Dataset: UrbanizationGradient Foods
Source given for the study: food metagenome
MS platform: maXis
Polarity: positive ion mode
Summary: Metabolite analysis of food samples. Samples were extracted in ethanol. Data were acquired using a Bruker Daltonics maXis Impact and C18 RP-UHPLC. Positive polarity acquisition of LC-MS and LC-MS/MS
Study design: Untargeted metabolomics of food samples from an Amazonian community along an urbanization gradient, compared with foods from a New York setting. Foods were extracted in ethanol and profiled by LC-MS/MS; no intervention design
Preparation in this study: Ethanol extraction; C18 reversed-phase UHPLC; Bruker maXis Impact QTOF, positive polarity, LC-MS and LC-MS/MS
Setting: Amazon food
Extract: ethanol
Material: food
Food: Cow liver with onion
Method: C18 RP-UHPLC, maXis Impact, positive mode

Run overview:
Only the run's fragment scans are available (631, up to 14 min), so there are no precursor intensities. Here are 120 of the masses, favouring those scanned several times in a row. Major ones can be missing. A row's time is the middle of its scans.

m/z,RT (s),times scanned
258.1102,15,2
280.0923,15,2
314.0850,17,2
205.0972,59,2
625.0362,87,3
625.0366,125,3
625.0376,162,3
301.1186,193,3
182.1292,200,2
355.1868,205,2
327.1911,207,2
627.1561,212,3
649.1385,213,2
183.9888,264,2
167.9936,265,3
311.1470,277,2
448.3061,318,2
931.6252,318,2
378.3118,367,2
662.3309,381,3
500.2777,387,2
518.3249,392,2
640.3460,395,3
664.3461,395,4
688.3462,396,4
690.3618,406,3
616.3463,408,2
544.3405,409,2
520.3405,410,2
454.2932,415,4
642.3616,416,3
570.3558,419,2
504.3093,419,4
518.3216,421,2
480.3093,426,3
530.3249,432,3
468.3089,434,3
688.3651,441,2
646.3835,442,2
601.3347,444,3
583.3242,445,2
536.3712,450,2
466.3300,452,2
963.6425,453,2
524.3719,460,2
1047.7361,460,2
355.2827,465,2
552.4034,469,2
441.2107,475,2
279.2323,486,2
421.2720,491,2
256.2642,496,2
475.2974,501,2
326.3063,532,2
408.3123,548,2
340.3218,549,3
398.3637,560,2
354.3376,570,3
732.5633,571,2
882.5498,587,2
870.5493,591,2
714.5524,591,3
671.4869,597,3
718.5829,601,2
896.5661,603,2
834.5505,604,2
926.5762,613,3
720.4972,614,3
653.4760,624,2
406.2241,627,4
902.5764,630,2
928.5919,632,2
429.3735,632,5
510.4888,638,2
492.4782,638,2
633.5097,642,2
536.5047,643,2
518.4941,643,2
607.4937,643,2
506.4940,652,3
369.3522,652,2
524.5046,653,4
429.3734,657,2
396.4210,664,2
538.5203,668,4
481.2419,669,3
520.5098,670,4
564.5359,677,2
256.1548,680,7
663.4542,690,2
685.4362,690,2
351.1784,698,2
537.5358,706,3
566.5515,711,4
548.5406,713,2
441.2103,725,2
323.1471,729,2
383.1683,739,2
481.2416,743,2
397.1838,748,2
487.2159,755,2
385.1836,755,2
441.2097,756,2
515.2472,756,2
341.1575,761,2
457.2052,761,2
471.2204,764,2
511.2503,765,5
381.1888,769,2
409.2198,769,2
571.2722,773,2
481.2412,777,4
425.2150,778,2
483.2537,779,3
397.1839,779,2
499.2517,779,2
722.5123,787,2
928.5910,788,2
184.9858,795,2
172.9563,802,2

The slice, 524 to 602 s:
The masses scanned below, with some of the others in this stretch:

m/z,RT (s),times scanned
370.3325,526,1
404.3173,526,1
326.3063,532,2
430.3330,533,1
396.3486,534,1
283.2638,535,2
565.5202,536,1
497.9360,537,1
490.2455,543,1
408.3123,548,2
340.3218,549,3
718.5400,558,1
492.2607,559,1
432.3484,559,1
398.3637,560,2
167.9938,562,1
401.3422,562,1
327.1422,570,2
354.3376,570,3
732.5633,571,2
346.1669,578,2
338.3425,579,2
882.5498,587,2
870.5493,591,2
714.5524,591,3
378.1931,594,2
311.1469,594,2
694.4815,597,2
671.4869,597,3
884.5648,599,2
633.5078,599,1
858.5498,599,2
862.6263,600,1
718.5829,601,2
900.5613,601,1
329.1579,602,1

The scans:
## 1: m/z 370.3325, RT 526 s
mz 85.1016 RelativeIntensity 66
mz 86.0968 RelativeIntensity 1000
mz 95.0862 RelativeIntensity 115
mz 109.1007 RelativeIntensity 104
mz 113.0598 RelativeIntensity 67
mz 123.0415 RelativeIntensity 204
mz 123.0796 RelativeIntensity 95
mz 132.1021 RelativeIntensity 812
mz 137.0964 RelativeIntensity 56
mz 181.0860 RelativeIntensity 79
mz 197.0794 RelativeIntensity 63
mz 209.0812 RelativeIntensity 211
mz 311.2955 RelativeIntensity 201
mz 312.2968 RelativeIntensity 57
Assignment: The ion is C22H44NO3+. Confidence 1.00.
Assigned peaks: 85.1016 = C6H13+; 86.0968 = C5H12N+; 95.0862 = C7H11+; 109.1007 = C8H13+; 113.0598 = C6H9O2+; 132.1021 = C6H14NO2+; 137.0964 = C9H13O+; 311.2955 = C20H39O2+ (C2H5NO lost)

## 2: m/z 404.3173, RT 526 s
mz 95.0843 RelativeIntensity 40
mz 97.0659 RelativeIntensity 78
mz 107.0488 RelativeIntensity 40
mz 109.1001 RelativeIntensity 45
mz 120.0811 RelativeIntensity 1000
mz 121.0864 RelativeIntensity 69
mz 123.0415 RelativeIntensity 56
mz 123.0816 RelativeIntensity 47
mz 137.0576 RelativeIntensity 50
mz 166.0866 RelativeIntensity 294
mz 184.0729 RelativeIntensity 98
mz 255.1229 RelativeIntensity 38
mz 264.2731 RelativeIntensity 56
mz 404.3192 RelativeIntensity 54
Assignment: Likely Phe-C16:0, CCCCCCCCCCCCCCCC(=O)NC(Cc1ccccc1)C(=O)O or a close isomer (C25H41NO3, [M+H]+). Confidence 0.79. Class: Carboxylic acids and derivatives.
Assigned peaks: 97.0659 = C6H9O+; 120.0811 = C8H10N+; 123.0816 = C8H11O+; 166.0866 = C9H12NO2+; 404.3192 = C25H42NO3+ (precursor)

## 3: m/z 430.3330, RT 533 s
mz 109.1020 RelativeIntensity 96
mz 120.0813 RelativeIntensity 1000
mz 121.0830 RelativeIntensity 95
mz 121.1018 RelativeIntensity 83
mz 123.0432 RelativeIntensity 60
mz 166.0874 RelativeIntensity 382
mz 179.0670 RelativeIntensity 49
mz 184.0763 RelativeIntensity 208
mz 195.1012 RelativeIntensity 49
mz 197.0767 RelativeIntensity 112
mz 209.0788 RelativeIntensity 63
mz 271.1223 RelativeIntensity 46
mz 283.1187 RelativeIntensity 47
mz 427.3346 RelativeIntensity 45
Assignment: The ion is C27H44NO3+. Confidence 0.99.
Assigned peaks: 109.1020 = C8H13+; 120.0813 = C8H10N+; 121.1018 = C9H13+; 166.0874 = C9H12NO2+; 184.0763 = C12H10NO+; 195.1012 = C11H15O3+

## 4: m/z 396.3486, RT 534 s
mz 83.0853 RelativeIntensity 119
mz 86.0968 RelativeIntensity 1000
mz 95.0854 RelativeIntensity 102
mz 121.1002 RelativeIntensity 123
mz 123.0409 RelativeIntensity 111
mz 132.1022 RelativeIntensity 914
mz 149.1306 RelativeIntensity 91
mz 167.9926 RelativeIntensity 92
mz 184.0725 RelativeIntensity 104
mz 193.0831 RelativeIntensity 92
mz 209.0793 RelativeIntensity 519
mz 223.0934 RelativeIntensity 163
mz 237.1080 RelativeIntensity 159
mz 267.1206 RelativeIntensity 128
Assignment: Likely the lipid FA 18:1 amide of leucine (C24H45NO3, [M+H]+). Confidence 0.76.
Assigned peaks: 83.0853 = C6H11+; 86.0968 = C5H12N+; 95.0854 = C7H11+; 132.1022 = C6H14NO2+

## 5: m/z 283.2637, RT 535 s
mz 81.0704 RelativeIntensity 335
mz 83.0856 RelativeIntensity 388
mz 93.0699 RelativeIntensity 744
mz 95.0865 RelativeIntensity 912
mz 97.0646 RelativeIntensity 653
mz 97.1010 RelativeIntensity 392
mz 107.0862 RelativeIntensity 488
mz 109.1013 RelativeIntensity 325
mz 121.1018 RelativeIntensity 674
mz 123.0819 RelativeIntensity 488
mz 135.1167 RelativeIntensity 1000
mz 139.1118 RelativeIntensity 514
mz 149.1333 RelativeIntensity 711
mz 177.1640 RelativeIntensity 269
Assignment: Ion C18H35O2+, likely [M+H]+ of C18H34O2; structure open. Confidence 0.83.
Assigned peaks: 81.0704 = C6H9+; 83.0856 = C6H11+; 93.0699 = C7H9+; 95.0865 = C7H11+ (C11H24O2 lost); 97.0646 = C6H9O+ (C12H26O lost); 97.1010 = C7H13+ (C11H22O2 lost); 107.0862 = C8H11+; 109.1013 = C8H13+ (C10H22O2 lost); 121.1018 = C9H13+; 135.1167 = C10H15+; 139.1118 = C9H15O+ (C9H20O lost); 149.1333 = C11H17+

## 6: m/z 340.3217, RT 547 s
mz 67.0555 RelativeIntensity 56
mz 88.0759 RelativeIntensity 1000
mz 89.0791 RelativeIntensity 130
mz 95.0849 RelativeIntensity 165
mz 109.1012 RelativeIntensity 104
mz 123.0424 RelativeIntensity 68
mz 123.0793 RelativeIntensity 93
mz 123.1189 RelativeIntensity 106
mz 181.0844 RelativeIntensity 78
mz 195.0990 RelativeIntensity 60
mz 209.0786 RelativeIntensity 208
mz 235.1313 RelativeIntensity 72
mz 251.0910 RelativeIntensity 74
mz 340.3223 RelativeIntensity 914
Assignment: The ion is C21H42NO2+. A better scan would help confirm this. Confidence 0.94.
Assigned peaks: 88.0759 = C4H10NO+; 95.0849 = C7H11+; 109.1012 = C8H13+; 340.3223 = C21H42NO2+ (precursor)

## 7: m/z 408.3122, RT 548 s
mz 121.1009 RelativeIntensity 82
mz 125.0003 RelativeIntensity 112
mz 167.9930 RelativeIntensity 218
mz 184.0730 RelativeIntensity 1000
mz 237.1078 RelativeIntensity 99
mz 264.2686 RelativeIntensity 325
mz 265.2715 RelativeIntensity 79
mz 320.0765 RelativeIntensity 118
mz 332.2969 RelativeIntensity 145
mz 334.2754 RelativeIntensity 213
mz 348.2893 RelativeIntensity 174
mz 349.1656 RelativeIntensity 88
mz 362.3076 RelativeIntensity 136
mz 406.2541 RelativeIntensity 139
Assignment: Losses from the precursor: CH2O2 to 362.3076. Low-mass fragments fit 121.1009 C9H13+.

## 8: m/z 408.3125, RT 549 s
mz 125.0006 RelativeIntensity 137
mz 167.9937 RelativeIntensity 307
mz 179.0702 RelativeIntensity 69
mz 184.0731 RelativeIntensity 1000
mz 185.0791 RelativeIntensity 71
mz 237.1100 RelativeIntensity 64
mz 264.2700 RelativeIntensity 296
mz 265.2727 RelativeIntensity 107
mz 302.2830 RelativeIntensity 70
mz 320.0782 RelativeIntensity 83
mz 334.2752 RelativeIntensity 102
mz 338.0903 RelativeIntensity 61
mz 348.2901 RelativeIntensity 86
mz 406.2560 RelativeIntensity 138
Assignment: No confident match or formula.

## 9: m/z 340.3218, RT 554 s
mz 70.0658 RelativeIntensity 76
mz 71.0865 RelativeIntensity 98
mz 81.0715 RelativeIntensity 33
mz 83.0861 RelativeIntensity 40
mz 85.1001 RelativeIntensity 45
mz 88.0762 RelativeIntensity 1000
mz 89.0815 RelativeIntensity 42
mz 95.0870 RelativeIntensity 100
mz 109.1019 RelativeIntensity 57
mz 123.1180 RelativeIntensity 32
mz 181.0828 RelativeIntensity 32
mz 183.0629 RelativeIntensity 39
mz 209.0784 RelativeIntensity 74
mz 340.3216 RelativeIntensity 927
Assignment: The ion is C21H42NO2+. A better scan would help confirm this. Confidence 0.97.
Assigned peaks: 70.0658 = C4H8N+; 71.0865 = C5H11+; 83.0861 = C6H11+; 88.0762 = C4H10NO+; 109.1019 = C8H13+; 340.3216 = C21H42NO2+ (precursor)

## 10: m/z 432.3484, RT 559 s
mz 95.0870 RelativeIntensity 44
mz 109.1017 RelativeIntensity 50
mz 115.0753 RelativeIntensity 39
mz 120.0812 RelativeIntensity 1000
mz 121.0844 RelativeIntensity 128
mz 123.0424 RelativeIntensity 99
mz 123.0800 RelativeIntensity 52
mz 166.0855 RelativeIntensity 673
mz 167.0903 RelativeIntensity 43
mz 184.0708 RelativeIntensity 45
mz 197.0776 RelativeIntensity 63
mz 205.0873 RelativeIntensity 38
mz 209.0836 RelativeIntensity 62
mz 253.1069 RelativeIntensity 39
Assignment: Low-mass fragments fit 120.0812 C8H10N+, 109.1017 C8H13+.

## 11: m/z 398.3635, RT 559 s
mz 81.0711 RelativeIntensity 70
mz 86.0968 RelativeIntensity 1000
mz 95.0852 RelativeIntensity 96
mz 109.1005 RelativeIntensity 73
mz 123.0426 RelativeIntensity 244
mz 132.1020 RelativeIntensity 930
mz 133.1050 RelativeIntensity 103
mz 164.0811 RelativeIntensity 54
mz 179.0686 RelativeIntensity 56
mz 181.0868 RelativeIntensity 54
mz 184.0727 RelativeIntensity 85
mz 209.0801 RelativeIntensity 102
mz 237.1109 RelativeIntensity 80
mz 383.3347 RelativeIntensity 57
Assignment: Tentatively 4-methyl-2-(octadecanoylamino)pentanoic acid, CCCCCCCCCCCCCCCCCC(=O)NC(CC(C)C)C(=O)O or a related isomer (C24H47NO3, [M+H]+). Confidence 0.66. Class: Carboxylic acids and derivatives.
Assigned peaks: 86.0968 = C5H12N+; 95.0852 = C7H11+; 109.1005 = C8H13+; 132.1020 = C6H14NO2+

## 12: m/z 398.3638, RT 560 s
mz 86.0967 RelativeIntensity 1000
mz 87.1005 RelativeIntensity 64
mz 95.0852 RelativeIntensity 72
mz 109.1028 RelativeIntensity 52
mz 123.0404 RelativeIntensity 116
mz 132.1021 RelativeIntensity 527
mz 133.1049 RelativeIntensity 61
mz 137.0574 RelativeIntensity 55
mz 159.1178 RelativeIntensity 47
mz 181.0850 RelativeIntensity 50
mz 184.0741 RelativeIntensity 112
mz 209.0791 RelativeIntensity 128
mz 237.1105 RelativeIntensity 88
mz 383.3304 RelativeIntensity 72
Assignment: Tentatively 4-methyl-2-(octadecanoylamino)pentanoic acid, CCCCCCCCCCCCCCCCCC(=O)NC(CC(C)C)C(=O)O or a related isomer (C24H47NO3, [M+H]+). Confidence 0.66. Class: Carboxylic acids and derivatives.
Assigned peaks: 86.0967 = C5H12N+; 95.0852 = C7H11+; 132.1021 = C6H14NO2+; 159.1178 = C12H15+

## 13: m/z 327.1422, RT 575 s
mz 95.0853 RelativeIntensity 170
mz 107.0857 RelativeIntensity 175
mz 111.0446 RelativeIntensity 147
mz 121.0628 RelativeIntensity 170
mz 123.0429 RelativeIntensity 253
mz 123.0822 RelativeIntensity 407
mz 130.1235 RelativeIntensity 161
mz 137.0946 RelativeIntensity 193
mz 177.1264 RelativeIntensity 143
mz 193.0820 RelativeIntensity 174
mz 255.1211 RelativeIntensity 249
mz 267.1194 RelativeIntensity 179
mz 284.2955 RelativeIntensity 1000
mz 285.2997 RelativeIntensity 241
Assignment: Low-mass fragments fit 130.1235 C7H16NO+, 111.0446 C6H7O2+, 107.0857 C8H11+, 95.0853 C7H11+.

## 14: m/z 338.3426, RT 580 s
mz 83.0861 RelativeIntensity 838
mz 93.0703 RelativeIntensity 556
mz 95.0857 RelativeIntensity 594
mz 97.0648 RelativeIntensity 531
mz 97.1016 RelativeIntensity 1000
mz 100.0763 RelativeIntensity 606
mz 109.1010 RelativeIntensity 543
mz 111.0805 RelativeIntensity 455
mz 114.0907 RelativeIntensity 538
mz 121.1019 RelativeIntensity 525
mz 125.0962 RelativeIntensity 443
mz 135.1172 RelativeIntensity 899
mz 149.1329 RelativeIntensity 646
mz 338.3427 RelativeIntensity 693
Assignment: Ion C22H44NO+, likely [M+H]+ of C22H43NO; structure open. Confidence 0.96. Class: Fatty Acyls.
Assigned peaks: 83.0861 = C6H11+; 93.0703 = C7H9+; 95.0857 = C7H11+; 97.0648 = C6H9O+; 97.1016 = C7H13+; 100.0763 = C5H10NO+; 109.1010 = C8H13+; 111.0805 = C7H11O+; 114.0907 = C6H12NO+; 121.1019 = C9H13+; 125.0962 = C8H13O+; 135.1172 = C10H15+; 149.1329 = C11H17+; 338.3427 = C22H44NO+ (precursor)

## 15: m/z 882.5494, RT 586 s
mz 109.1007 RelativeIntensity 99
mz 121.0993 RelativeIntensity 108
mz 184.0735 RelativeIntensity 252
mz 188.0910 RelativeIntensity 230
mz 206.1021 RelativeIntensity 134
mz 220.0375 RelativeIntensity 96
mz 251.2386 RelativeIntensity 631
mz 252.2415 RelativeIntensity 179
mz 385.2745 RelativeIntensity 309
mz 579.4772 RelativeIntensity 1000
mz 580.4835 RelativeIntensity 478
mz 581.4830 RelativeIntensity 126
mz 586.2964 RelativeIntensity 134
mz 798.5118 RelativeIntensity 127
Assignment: Ion formula probably C47H81NO12P+. Confidence 0.53.
Assigned peaks: 109.1007 = C8H13+; 184.0735 = C5H15NO4P+; 206.1021 = C8H16NO5+; 220.0375 = C7H11NO5P+; 385.2745 = C25H37O3+

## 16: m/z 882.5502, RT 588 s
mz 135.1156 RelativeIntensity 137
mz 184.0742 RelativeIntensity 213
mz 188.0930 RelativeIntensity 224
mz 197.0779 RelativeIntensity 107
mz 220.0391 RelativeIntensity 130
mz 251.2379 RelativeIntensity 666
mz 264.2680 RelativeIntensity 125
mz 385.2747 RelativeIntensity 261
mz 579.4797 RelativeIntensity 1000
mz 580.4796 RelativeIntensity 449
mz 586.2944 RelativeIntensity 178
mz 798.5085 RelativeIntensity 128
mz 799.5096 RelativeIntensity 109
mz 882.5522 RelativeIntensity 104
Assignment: Ion formula probably C47H81NO12P+. Confidence 0.53.
Assigned peaks: 184.0742 = C5H15NO4P+; 251.2379 = C17H31O+; 264.2680 = C18H34N+; 385.2747 = C25H37O3+; 579.4797 = C39H63O3+; 580.4796 = C31H66NO8+; 798.5085 = C46H73NO8P+; 882.5522 = C47H81NO12P+ (precursor)

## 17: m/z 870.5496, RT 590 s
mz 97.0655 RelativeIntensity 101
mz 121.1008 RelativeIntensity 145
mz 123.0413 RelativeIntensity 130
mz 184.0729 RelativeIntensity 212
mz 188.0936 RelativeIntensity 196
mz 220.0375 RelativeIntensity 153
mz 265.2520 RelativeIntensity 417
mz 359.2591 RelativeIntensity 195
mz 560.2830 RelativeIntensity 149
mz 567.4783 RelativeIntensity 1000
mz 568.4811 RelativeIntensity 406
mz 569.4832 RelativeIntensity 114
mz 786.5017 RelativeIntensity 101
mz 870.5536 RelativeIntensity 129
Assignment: Low-mass fragments fit 121.1008 C9H13+, 97.0655 C6H9O+.

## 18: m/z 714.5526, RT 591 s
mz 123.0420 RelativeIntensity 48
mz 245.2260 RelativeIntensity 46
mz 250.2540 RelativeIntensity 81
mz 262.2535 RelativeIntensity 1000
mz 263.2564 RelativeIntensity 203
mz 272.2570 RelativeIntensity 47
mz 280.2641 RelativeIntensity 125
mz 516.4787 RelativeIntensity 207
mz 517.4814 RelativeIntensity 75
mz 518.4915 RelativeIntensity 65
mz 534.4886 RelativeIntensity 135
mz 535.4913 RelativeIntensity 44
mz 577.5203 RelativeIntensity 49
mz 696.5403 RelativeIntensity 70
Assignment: Tentatively the lipid HexCer 34:2;O3 (C40H75NO9, [M+H]+). Confidence 0.51.
Assigned peaks: 245.2260 = C18H29+; 250.2540 = C17H32N+; 262.2535 = C18H32N+; 280.2641 = C18H34NO+; 516.4787 = C34H62NO2+ (C6H14O7 lost); 534.4886 = C34H64NO3+ (C6H12O6 lost); 577.5203 = C37H69O4+ (C3H7NO5 lost); 696.5403 = C40H74NO8+ (H2O lost)

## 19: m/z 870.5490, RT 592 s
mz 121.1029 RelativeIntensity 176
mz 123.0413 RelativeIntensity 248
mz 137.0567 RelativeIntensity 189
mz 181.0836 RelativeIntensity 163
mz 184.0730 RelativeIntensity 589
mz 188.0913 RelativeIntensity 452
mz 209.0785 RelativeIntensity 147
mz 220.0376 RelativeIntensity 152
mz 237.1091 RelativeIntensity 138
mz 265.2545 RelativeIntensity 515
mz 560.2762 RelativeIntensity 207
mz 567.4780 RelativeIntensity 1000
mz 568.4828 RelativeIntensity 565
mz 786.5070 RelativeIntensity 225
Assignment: No annotation.

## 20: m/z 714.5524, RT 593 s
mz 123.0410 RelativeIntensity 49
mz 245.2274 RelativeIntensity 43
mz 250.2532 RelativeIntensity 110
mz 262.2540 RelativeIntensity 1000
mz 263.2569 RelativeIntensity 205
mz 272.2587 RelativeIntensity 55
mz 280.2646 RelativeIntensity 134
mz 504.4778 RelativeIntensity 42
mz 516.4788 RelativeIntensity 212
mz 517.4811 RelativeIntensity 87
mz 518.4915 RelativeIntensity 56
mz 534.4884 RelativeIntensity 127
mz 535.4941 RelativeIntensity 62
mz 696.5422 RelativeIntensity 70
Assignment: Tentatively the lipid HexCer 34:2;O3 (C40H75NO9, [M+H]+). Confidence 0.52.
Assigned peaks: 245.2274 = C18H29+; 250.2532 = C17H32N+; 262.2540 = C18H32N+; 272.2587 = C16H34NO2+; 280.2646 = C18H34NO+; 504.4778 = C33H62NO2+; 516.4788 = C34H62NO2+ (C6H14O7 lost); 534.4884 = C34H64NO3+ (C6H12O6 lost); 696.5422 = C40H74NO8+ (H2O lost)

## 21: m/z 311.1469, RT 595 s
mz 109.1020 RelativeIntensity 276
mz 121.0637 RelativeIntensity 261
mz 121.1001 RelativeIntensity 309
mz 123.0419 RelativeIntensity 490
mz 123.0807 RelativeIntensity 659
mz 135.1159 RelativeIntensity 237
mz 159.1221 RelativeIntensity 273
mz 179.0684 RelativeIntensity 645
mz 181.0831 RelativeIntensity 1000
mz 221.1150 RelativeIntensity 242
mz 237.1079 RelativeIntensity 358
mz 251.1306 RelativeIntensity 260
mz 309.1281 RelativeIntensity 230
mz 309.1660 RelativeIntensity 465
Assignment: Ion formula probably C14H24NaO6+. Confidence 0.85.
Assigned peaks: 109.1020 = C8H13+; 123.0807 = C8H11O+ (C6H13NaO5 lost); 179.0684 = C8H12NaO3+ (C6H12O3 lost); 181.0831 = C8H14NaO3+ (C6H10O3 lost); 221.1150 = C11H18NaO3+ (C3H6O3 lost)

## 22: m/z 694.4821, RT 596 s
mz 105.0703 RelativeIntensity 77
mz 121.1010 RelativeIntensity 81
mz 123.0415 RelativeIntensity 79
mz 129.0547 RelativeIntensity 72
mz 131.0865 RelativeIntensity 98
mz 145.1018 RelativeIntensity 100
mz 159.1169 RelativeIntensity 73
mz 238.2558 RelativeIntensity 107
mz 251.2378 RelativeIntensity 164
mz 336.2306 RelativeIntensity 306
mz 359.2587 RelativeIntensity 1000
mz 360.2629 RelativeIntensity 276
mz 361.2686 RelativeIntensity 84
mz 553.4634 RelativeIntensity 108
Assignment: [M+H]+ of PE O-34:6, C39H68NO7P. Confidence 0.94.
Assigned peaks: 105.0703 = C8H9+; 121.1010 = C9H13+; 129.0547 = C6H9O3+; 131.0865 = C10H11+; 145.1018 = C11H13+; 159.1169 = C12H15+; 251.2378 = C17H31O+; 336.2306 = C16H35NO4P+; 359.2587 = C23H35O3+; 553.4634 = C37H61O3+ (C2H8NO4P lost)

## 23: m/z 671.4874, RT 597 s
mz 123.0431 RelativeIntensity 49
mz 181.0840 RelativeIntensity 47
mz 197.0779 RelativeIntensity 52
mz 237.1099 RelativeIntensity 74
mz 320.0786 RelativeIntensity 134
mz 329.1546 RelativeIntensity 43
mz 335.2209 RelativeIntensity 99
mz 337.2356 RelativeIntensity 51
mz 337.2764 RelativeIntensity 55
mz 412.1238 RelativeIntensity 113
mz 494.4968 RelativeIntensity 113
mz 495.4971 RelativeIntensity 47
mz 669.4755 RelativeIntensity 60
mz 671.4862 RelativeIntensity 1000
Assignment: Ion formula probably C39H68NaO7+. This spectrum alone may not be enough to confirm it.

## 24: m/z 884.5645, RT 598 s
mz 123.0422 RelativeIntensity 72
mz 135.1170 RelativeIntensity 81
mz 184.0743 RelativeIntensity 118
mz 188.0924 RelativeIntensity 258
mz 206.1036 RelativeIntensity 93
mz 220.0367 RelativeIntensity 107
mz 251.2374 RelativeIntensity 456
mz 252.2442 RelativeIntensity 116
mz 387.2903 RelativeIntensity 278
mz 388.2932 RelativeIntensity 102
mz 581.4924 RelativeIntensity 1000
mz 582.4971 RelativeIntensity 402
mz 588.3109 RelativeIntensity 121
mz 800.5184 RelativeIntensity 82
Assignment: Low-mass fragments fit 135.1170 C10H15+.

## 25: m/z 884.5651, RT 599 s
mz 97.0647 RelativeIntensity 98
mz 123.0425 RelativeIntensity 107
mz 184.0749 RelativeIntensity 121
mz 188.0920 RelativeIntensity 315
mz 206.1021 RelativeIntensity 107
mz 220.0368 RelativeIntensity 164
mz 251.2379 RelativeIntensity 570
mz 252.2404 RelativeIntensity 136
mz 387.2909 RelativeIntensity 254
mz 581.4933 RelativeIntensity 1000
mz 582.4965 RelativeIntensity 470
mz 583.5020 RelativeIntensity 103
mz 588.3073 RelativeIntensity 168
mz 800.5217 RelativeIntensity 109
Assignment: Low-mass fragments fit 97.0647 C6H9O+.

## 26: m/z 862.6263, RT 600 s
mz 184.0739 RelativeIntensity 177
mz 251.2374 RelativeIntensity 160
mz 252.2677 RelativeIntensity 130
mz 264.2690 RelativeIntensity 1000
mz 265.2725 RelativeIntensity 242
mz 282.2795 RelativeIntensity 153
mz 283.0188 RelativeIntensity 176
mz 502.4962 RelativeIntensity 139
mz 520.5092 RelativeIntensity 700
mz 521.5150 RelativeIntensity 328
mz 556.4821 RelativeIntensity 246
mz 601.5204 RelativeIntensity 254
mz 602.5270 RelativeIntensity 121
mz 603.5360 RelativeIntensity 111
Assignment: Likely the lipid Hex2Cer 34:1;O2 (C46H87NO13, [M+H]+). Confidence 0.89.
Assigned peaks: 251.2374 = C17H31O+; 264.2690 = C18H34N+; 282.2795 = C18H36NO+; 520.5092 = C34H66NO2+; 602.5270 = C39H70O4+•; 603.5360 = C39H71O4+

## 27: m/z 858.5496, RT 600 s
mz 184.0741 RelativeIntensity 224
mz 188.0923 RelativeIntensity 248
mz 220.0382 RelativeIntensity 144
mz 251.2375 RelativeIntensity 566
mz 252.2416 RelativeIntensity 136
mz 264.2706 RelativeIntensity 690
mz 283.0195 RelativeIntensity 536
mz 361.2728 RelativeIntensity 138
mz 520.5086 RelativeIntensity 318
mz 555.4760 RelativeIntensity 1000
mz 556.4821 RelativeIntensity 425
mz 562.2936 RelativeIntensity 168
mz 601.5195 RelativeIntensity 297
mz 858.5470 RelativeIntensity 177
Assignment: No annotation.

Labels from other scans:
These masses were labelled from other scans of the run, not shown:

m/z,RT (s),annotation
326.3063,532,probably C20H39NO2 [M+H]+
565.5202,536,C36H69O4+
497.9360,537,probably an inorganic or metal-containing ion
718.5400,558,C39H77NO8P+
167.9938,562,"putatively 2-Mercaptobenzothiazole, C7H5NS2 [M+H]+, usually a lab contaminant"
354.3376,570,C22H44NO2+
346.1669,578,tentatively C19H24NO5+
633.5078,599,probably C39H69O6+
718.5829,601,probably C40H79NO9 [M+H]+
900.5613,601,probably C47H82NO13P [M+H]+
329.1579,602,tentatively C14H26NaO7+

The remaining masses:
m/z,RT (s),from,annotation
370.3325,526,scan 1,C22H44NO3+
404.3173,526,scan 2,"likely Phe-C16:0 or an isomer, C25H41NO3 [M+H]+"
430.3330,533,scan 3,C27H44NO3+
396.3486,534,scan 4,"likely FA 18:1 amide of leucine, C24H45NO3 [M+H]+"
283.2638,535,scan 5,probably C18H34O2 [M+H]+
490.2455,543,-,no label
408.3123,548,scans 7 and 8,no label
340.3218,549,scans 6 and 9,probably C21H42NO2+
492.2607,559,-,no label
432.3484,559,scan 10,no label
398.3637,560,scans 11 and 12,"tentatively 4-methyl-2-(octadecanoylamino)pentanoic acid or an isomer, C24H47NO3 [M+H]+"
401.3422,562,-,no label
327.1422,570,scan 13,no label
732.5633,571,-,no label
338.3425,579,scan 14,probably C22H43NO [M+H]+
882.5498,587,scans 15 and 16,tentatively C47H81NO12P+
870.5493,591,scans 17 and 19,no label
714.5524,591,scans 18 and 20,"tentatively HexCer 34:2;O3, C40H75NO9 [M+H]+"
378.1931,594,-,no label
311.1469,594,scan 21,tentatively C14H24NaO6+
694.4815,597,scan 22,"PE O-34:6, C39H68NO7P [M+H]+"
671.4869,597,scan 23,tentatively C39H68NaO7+
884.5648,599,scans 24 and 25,no label
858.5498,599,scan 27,no label
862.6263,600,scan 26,"likely Hex2Cer 34:1;O2, C46H87NO13 [M+H]+"